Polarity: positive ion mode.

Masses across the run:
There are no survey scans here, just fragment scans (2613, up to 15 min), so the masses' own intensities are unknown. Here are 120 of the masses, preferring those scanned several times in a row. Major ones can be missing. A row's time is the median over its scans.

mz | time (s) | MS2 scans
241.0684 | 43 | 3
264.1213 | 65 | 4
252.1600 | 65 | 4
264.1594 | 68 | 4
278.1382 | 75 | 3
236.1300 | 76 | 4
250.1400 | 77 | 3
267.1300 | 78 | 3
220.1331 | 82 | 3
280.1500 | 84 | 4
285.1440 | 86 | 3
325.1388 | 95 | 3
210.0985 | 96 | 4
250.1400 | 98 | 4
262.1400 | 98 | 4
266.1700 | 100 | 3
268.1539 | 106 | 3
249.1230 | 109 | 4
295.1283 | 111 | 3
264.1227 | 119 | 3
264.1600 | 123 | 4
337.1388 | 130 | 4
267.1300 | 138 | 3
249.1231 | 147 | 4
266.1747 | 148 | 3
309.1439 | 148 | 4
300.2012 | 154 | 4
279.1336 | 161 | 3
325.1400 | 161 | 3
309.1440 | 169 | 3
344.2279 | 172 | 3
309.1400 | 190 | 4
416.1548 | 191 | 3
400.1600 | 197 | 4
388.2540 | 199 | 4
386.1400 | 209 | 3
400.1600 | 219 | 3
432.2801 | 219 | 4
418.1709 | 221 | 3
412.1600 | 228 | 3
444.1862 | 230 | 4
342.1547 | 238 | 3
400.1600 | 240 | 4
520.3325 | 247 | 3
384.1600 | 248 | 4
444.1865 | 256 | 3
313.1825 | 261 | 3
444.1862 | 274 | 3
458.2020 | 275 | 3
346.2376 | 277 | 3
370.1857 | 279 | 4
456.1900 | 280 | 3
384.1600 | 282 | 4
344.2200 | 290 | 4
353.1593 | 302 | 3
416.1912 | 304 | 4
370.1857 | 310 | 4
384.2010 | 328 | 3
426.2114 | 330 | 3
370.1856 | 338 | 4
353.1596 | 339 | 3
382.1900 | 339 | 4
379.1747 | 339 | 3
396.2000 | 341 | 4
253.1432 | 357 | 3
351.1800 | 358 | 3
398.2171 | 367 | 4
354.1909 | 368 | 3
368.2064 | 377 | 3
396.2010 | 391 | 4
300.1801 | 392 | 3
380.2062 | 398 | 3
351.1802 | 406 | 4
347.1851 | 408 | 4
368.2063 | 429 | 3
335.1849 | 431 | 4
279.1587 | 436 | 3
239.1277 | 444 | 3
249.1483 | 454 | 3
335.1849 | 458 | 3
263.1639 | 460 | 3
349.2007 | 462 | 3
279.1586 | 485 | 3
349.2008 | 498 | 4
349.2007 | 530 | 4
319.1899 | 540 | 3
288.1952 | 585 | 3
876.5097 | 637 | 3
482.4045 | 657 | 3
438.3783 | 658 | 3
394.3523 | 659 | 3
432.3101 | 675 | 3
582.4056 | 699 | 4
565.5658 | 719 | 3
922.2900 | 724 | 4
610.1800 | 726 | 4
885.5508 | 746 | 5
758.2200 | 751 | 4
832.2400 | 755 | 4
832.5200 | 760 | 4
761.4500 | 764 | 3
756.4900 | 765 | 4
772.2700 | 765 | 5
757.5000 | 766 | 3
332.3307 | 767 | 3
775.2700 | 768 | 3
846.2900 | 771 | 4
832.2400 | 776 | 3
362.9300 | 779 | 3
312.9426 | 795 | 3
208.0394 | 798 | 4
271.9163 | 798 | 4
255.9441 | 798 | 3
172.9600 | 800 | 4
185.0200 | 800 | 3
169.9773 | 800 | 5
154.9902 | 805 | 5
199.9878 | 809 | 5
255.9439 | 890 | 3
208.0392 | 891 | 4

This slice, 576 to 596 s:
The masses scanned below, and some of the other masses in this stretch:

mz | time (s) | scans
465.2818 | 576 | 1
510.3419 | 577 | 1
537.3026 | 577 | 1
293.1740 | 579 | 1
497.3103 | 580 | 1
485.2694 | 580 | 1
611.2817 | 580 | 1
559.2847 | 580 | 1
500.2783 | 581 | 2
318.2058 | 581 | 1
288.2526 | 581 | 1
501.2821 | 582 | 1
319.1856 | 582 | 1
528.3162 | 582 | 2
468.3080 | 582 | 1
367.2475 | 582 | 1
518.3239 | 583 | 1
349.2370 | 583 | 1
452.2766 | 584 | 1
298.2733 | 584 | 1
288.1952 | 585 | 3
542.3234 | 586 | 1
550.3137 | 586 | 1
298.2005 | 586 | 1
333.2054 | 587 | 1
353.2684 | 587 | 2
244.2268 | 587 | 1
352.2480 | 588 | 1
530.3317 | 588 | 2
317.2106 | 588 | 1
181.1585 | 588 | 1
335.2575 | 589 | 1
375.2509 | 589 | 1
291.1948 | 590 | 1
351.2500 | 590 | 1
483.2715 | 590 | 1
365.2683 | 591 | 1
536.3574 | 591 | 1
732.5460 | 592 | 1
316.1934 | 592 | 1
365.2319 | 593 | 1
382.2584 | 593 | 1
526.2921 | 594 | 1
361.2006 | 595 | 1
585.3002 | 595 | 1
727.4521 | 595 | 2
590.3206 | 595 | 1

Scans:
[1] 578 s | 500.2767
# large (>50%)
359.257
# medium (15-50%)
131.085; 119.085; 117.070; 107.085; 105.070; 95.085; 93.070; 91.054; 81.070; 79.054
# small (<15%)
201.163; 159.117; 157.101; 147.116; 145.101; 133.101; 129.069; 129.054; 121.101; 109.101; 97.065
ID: lysophosphatidylethanolamine; LPE 20:5; C25H42NO7P; [M+H]+. The chain is known only by its carbons and double bonds.
Peaks: 359.257 C23H35O3+; 201.163 C15H21+; 159.117 C12H15+; 157.101 C12H13+; 147.116 C11H15+; 131.085 C10H11+; 129.069 C10H9+; 129.054 C6H9O3+; 119.085 C9H11+; 117.070 C9H9+; 109.101 C8H13+; 107.085 C8H11+; 105.070 C8H9+; 97.065 C6H9O+; 95.085 C7H11+; 93.070 C7H9+; 91.054 C7H7+; 81.070 C6H9+; 79.054 C6H7+

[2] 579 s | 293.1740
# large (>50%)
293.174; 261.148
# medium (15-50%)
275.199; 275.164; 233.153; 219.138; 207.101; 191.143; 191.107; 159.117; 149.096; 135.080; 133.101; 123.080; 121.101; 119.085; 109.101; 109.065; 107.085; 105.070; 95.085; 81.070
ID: Composition C17H25O4+; not identified further.
Peaks: 293.174 precursor; 275.164 C17H23O3+ (loss of H2O); 261.148 C16H21O3+ (loss of CH4O); 233.153 C15H21O2+ (loss of C2H4O2); 219.138 C14H19O2+ (loss of C3H6O2); 207.101 C12H15O3+ (loss of C5H10O); 191.143 C13H19O+; 191.107 C12H15O2+; 159.117 C12H15+; 149.096 C10H13O+; 135.080 C9H11O+; 123.080 C8H11O+; 119.085 C9H11+; 109.101 C8H13+; 109.065 C7H9O+; 107.085 C8H11+; 105.070 C8H9+; 95.085 C7H11+; 81.070 C6H9+

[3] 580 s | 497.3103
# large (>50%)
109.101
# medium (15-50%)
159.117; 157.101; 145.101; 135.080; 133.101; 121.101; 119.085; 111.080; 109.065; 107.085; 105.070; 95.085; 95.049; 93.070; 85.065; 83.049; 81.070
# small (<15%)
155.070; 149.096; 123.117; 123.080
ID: Likely formula C27H44O8 ([M+H]+, ion C27H45O8+).
Peaks: 159.117 C12H15+; 157.101 C12H13+; 155.070 C8H11O3+; 149.096 C10H13O+; 135.080 C9H11O+; 123.117 C9H15+; 123.080 C8H11O+; 119.085 C9H11+; 111.080 C7H11O+; 109.101 C8H13+; 109.065 C7H9O+; 107.085 C8H11+; 105.070 C8H9+; 95.085 C7H11+; 95.049 C6H7O+; 93.070 C7H9+; 85.065 C5H9O+; 83.049 C5H7O+; 81.070 C6H9+

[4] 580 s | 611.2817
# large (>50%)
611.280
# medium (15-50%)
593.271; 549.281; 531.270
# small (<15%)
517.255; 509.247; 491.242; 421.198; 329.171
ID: Likely formula C32H44O10 ([M+Na]+, ion C32H44NaO10+). Class: Macrolides and analogues.
Peaks: 611.280 precursor; 593.271 C32H42NaO9+ (loss of H2O); 549.281 C31H42NaO7+ (loss of CH2O3); 531.270 C31H40NaO6+ (loss of CH4O4); 517.255 C30H38NaO6+ (loss of C2H6O4); 491.242 C30H35O6+; 421.198 C24H30NaO5+; 329.171 C18H26NaO4+

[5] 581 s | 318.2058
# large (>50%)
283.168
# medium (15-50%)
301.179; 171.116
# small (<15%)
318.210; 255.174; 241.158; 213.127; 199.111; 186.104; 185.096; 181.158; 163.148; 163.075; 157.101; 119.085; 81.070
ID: Composition C19H28NO3+; not identified further.
Peaks: 301.179 C19H25O3+ (loss of NH3); 283.168 C19H23O2+ (loss of H2O + NH3); 255.174 C18H23O+ (loss of CH5NO2); 241.158 C17H21O+ (loss of C2H7NO2); 213.127 C15H17O+; 199.111 C14H15O+; 185.096 C13H13O+; 181.158 C12H21O+; 171.116 C13H15+; 163.148 C12H19+; 163.075 C10H11O2+; 157.101 C12H13+; 119.085 C9H11+; 81.070 C6H9+

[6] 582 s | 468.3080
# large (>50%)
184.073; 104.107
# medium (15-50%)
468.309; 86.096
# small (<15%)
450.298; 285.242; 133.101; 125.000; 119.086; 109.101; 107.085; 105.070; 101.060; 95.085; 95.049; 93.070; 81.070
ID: LPC 14:0, C22H46NO7P, [M+H]+; lysophosphatidylcholine by its class-specific fragments. Branching and the place of the chain on the backbone are not determined.
Peaks: 468.309 precursor; 450.298 C22H45NO6P+ (loss of H2O); 285.242 C17H33O3+; 184.073 C5H15NO4P+; 125.000 C2H6O4P+; 119.086 C9H11+; 109.101 C8H13+; 107.085 C8H11+; 105.070 C8H9+; 104.107 C5H14NO+; 101.060 C5H9O2+; 95.085 C7H11+; 95.049 C6H7O+; 93.070 C7H9+; 86.096 C5H12N+; 81.070 C6H9+

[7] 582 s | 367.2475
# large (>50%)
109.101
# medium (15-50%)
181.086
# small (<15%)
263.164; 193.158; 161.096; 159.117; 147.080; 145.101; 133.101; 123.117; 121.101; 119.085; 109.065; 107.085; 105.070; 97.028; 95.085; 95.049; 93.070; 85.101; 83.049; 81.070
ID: Composition C21H35O5+; not identified further.
Peaks: 263.164 C16H23O3+; 193.158 C13H21O+; 181.086 C10H13O3+; 161.096 C11H13O+; 159.117 C12H15+; 147.080 C10H11O+; 123.117 C9H15+; 119.085 C9H11+; 109.101 C8H13+; 109.065 C7H9O+; 107.085 C8H11+; 105.070 C8H9+; 97.028 C5H5O2+; 95.085 C7H11+; 95.049 C6H7O+; 93.070 C7H9+; 85.101 C6H13+; 83.049 C5H7O+; 81.070 C6H9+

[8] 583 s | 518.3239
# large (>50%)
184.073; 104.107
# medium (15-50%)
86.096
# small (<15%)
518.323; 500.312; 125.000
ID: Fragments are those of a lysophosphatidylcholine. Mass fits LPC 18:3, C26H48NO7P, as [M+H]+. The chain is known only by its carbons and double bonds.
Peaks: 518.323 precursor; 500.312 C26H47NO6P+ (loss of H2O); 184.073 C5H15NO4P+; 125.000 C2H6O4P+; 104.107 C5H14NO+; 86.096 C5H12N+

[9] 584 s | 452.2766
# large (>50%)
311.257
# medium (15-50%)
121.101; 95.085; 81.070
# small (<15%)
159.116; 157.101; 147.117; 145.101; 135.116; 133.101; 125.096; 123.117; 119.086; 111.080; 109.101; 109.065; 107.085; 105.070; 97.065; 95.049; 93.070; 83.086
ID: lysophosphatidylethanolamine; LPE 16:1; C21H42NO7P; [M+H]+. The chain is known only by its carbons and double bonds.
Peaks: 311.257 C19H35O3+; 159.116 C12H15+; 157.101 C12H13+; 147.117 C11H15+; 135.116 C10H15+; 125.096 C8H13O+; 123.117 C9H15+; 119.086 C9H11+; 111.080 C7H11O+; 109.101 C8H13+; 109.065 C7H9O+; 107.085 C8H11+; 105.070 C8H9+; 97.065 C6H9O+; 95.085 C7H11+; 95.049 C6H7O+; 93.070 C7H9+; 83.086 C6H11+; 81.070 C6H9+

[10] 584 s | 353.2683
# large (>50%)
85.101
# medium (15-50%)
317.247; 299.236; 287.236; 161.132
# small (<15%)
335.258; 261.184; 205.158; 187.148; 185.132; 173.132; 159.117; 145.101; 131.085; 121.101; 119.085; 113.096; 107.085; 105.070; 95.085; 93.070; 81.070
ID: Likely formula C21H36O4 ([M+H]+, ion C21H37O4+).
Peaks: 335.258 C21H35O3+ (loss of H2O); 317.247 C21H33O2+ (loss of 2 H2O); 299.236 C21H31O+ (loss of 3 H2O); 287.236 C20H31O+; 205.158 C14H21O+; 187.148 C14H19+; 185.132 C14H17+; 173.132 C13H17+; 161.132 C12H17+; 159.117 C12H15+; 131.085 C10H11+; 119.085 C9H11+; 113.096 C7H13O+; 107.085 C8H11+; 105.070 C8H9+; 95.085 C7H11+; 93.070 C7H9+; 85.101 C6H13+; 81.070 C6H9+

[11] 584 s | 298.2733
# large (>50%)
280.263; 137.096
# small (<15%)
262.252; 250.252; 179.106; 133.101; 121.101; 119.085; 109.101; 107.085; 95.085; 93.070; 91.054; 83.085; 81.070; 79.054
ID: Likely formula C18H35NO2 ([M+H]+, ion C18H36NO2+).
Peaks: 280.263 C18H34NO+ (loss of H2O); 262.252 C18H32N+ (loss of 2 H2O); 250.252 C17H32N+ (loss of CH4O2); 137.096 C9H13O+; 119.085 C9H11+; 109.101 C8H13+; 107.085 C8H11+; 95.085 C7H11+; 93.070 C7H9+; 91.054 C7H7+; 83.085 C6H11+; 81.070 C6H9+; 79.054 C6H7+

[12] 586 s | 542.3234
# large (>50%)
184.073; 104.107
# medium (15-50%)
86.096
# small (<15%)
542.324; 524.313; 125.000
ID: LPC 20:5, C28H48NO7P, [M+H]+; lysophosphatidylcholine by its class-specific fragments. Double-bond position and branching are not determined.
Peaks: 542.324 precursor; 524.313 C28H47NO6P+ (loss of H2O); 184.073 C5H15NO4P+; 125.000 C2H6O4P+; 104.107 C5H14NO+; 86.096 C5H12N+

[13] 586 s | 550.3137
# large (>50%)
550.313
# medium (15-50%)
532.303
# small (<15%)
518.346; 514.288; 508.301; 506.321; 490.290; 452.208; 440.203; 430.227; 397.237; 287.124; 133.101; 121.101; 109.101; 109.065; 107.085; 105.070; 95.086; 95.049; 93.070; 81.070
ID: Composition C31H45NNaO6+; not identified further. This ion alone may not settle the call.
Peaks: 550.313 precursor; 532.303 C31H43NNaO5+ (loss of H2O); 508.301 C29H43NNaO5+ (loss of C2H2O); 490.290 C29H41NNaO4+ (loss of C2H4O2); 440.203 C23H31NNaO6+; 397.237 C25H33O4+; 287.124 C15H20NaO4+; 109.101 C8H13+; 109.065 C7H9O+; 107.085 C8H11+; 105.070 C8H9+; 95.086 C7H11+; 95.049 C6H7O+; 93.070 C7H9+; 81.070 C6H9+

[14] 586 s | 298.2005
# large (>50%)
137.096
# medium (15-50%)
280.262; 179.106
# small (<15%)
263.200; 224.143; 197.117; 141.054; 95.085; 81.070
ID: Likely formula C16H24O4 ([M+NH4]+, ion C16H28NO4+).
Peaks: 197.117 C11H17O3+; 179.106 C11H15O2+; 141.054 C7H9O3+; 137.096 C9H13O+; 95.085 C7H11+; 81.070 C6H9+

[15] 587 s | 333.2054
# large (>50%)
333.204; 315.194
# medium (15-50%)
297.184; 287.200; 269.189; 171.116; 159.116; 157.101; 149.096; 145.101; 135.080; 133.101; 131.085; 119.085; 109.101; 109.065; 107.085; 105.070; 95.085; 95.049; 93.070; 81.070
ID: Composition C20H29O4+; not identified further.
Peaks: 333.204 precursor; 315.194 C20H27O3+ (loss of H2O); 297.184 C20H25O2+ (loss of 2 H2O); 287.200 C19H27O2+ (loss of CH2O2); 269.189 C19H25O+ (loss of CH2O2 + H2O); 171.116 C13H15+; 159.116 C12H15+; 157.101 C12H13+; 149.096 C10H13O+; 135.080 C9H11O+; 131.085 C10H11+; 119.085 C9H11+; 109.101 C8H13+; 109.065 C7H9O+; 107.085 C8H11+; 105.070 C8H9+; 95.085 C7H11+; 95.049 C6H7O+; 93.070 C7H9+; 81.070 C6H9+

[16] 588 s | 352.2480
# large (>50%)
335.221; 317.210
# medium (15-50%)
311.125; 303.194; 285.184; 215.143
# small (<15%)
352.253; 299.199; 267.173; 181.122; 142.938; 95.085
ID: Likely formula C20H30O4 ([M+NH4]+, ion C20H34NO4+).
Peaks: 335.221 C20H31O4+ (loss of NH3); 317.210 C20H29O3+ (loss of H2O + NH3); 303.194 C19H27O3+; 299.199 C20H27O2+ (loss of 2 H2O + NH3); 285.184 C19H25O2+; 267.173 C19H23O+; 181.122 C11H17O2+; 95.085 C7H11+

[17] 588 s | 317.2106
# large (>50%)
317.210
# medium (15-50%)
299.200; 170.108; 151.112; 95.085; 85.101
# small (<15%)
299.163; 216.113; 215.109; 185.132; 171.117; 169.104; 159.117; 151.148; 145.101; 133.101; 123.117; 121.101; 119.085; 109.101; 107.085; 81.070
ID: Elutes with scan 16, and the two masses fit one molecule, C20H30O4, as [M+NH4]+ there and [M+H-H2O]+ here. That would make the ion C20H29O3+.
Peaks: 317.210 precursor; 299.200 C20H27O2+ (loss of H2O); 216.113 C14H16O2+•; 185.132 C14H17+; 171.117 C13H15+; 159.117 C12H15+; 151.148 C11H19+; 151.112 C10H15O+; 123.117 C9H15+; 119.085 C9H11+; 109.101 C8H13+; 107.085 C8H11+; 95.085 C7H11+; 85.101 C6H13+; 81.070 C6H9+

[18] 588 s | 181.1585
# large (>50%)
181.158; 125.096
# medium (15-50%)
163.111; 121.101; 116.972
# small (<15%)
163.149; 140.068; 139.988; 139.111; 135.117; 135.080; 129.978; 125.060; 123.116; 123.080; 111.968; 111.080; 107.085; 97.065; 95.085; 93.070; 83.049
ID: Likely formula C12H20O ([M+H]+, ion C12H21O+).
Peaks: 181.158 precursor; 163.149 C12H19+ (loss of H2O); 139.111 C9H15O+ (loss of C3H6); 135.117 C10H15+ (loss of C2H6O); 125.096 C8H13O+ (loss of C4H8); 123.116 C9H15+ (loss of C3H6O); 123.080 C8H11O+ (loss of C4H10); 111.080 C7H11O+ (loss of C5H10); 107.085 C8H11+ (loss of C4H10O); 97.065 C6H9O+ (loss of C6H12); 95.085 C7H11+ (loss of C5H10O); 93.070 C7H9+ (loss of C5H12O); 83.049 C5H7O+ (loss of C7H14)

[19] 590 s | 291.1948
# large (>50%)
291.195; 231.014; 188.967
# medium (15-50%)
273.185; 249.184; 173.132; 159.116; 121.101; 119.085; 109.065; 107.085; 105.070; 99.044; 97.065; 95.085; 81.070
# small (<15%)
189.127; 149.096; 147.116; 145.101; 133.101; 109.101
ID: Composition C18H27O3+; not identified further.
Peaks: 291.195 precursor; 273.185 C18H25O2+ (loss of H2O); 249.184 C16H25O2+ (loss of C2H2O); 189.127 C13H17O+; 173.132 C13H17+; 159.116 C12H15+; 149.096 C10H13O+; 147.116 C11H15+; 119.085 C9H11+; 109.101 C8H13+; 109.065 C7H9O+; 107.085 C8H11+; 105.070 C8H9+; 99.044 C5H7O2+; 97.065 C6H9O+; 95.085 C7H11+; 81.070 C6H9+

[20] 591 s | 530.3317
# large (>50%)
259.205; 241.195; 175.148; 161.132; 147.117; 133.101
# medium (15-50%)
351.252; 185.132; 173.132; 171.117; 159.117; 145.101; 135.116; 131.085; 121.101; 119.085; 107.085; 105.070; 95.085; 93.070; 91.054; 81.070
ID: Likely formula C27H44O9 ([M+NH4]+, ion C27H48NO9+).
Peaks: 351.252 C21H35O4+; 259.205 C18H27O+; 241.195 C18H25+; 185.132 C14H17+; 175.148 C13H19+; 173.132 C13H17+; 171.117 C13H15+; 161.132 C12H17+; 159.117 C12H15+; 147.117 C11H15+; 135.116 C10H15+; 131.085 C10H11+; 119.085 C9H11+; 107.085 C8H11+; 105.070 C8H9+; 95.085 C7H11+; 93.070 C7H9+; 91.054 C7H7+; 81.070 C6H9+

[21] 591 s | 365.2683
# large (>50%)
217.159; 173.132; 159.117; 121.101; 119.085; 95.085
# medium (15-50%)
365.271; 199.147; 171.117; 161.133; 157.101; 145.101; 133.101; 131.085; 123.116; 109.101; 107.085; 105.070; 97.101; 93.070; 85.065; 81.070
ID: Likely formula C22H36O4 ([M+H]+, ion C22H37O4+).
Peaks: 365.271 precursor; 217.159 C15H21O+; 199.147 C15H19+; 173.132 C13H17+; 171.117 C13H15+; 161.133 C12H17+; 159.117 C12H15+; 157.101 C12H13+; 131.085 C10H11+; 123.116 C9H15+; 119.085 C9H11+; 109.101 C8H13+; 107.085 C8H11+; 105.070 C8H9+; 97.101 C7H13+; 95.085 C7H11+; 93.070 C7H9+; 85.065 C5H9O+; 81.070 C6H9+

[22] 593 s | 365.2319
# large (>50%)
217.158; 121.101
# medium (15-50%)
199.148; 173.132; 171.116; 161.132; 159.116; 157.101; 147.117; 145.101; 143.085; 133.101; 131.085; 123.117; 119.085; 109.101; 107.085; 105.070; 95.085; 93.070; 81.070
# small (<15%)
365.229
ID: Composition C21H33O5+; not identified further.
Peaks: 365.229 precursor; 217.158 C15H21O+; 199.148 C15H19+; 173.132 C13H17+; 171.116 C13H15+; 161.132 C12H17+; 159.116 C12H15+; 157.101 C12H13+; 147.117 C11H15+; 143.085 C11H11+; 131.085 C10H11+; 123.117 C9H15+; 119.085 C9H11+; 109.101 C8H13+; 107.085 C8H11+; 105.070 C8H9+; 95.085 C7H11+; 93.070 C7H9+; 81.070 C6H9+

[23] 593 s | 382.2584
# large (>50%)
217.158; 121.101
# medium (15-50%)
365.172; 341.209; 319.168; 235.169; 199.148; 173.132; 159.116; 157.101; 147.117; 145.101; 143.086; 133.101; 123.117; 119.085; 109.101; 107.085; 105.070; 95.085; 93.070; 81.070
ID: Likely formula C21H32O5 ([M+NH4]+, ion C21H36NO5+).
Peaks: 235.169 C15H23O2+; 217.158 C15H21O+; 199.148 C15H19+; 173.132 C13H17+; 159.116 C12H15+; 157.101 C12H13+; 147.117 C11H15+; 143.086 C11H11+; 123.117 C9H15+; 119.085 C9H11+; 109.101 C8H13+; 107.085 C8H11+; 105.070 C8H9+; 95.085 C7H11+; 93.070 C7H9+; 81.070 C6H9+

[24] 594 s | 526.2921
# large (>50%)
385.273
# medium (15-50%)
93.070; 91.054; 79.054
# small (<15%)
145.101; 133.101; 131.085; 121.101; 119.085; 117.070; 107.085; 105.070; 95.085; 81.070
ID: LPE 22:6, C27H44NO7P, [M+H]+; lysophosphatidylethanolamine by its class-specific fragments.
Peaks: 385.273 C25H37O3+; 131.085 C10H11+; 119.085 C9H11+; 117.070 C9H9+; 107.085 C8H11+; 105.070 C8H9+; 95.085 C7H11+; 93.070 C7H9+; 91.054 C7H7+; 81.070 C6H9+; 79.054 C6H7+

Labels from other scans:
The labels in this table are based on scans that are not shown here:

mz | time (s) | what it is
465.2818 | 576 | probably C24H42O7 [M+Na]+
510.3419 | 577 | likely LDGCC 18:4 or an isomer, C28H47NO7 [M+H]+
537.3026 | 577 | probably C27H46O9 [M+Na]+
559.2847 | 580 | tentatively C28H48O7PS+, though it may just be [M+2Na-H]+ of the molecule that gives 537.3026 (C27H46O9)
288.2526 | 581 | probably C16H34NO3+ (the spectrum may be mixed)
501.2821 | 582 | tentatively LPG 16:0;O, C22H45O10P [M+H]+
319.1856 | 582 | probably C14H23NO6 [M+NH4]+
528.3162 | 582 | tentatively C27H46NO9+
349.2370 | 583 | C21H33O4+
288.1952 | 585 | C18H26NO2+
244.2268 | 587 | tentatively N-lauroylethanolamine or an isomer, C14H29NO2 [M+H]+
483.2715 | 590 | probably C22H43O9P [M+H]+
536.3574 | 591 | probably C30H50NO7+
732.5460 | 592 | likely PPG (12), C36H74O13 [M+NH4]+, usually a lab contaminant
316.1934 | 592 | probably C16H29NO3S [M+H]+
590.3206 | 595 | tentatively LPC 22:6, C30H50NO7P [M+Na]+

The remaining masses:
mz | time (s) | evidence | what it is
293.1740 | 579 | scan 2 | C17H25O4+
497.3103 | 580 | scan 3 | probably C27H44O8 [M+H]+
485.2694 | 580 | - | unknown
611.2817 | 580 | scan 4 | probably C32H44O10 [M+Na]+
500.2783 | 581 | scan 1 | LPE 20:5, C25H42NO7P [M+H]+
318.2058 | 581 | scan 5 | C19H28NO3+
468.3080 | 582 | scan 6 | LPC 14:0, C22H46NO7P [M+H]+
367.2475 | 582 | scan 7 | C21H35O5+
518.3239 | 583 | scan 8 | LPC 18:3, C26H48NO7P [M+H]+
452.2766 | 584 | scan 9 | LPE 16:1, C21H42NO7P [M+H]+
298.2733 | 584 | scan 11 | probably C18H35NO2 [M+H]+
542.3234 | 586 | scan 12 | LPC 20:5, C28H48NO7P [M+H]+
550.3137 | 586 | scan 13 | probably C31H45NNaO6+
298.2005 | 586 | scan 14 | probably C16H24O4 [M+NH4]+
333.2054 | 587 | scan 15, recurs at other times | C20H29O4+ (perhaps background, or a peak's tail)
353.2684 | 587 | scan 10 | probably C21H36O4 [M+H]+
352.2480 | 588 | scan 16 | probably C20H30O4 [M+NH4]+
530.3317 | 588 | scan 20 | probably C27H44O9 [M+NH4]+
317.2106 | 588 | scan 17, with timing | probably [M+H-H2O]+ of the molecule that gives 352.2480 (C20H30O4)
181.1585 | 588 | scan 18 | probably C12H20O [M+H]+
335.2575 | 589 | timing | probably [M+H-H2O]+ of the molecule that gives 353.2684 (C21H36O4)
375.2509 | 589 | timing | probably [M+Na]+ of the molecule that gives 353.2684 (C21H36O4)
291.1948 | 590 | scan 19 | C18H27O3+
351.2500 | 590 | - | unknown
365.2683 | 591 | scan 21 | probably C22H36O4 [M+H]+
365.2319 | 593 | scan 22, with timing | probably [M+H]+ of the molecule that gives 382.2584 (C21H32O5)
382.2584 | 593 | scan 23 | probably C21H32O5 [M+NH4]+
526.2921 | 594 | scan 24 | LPE 22:6, C27H44NO7P [M+H]+
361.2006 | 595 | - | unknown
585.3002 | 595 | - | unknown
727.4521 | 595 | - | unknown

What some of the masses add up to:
- At 587 s, 3 masses probably come from one molecule, C21H36O4: 353.2684 [M+H]+, 375.2509 [M+Na]+ and 335.2575 [M+H-H2O]+.
- At 588 s, 2 masses probably come from one molecule, C20H30O4: 352.2480 [M+NH4]+ and 317.2106 [M+H-H2O]+.
- At 593 s, 2 masses probably come from one molecule, C21H32O5: 382.2584 [M+NH4]+ and 365.2319 [M+H]+.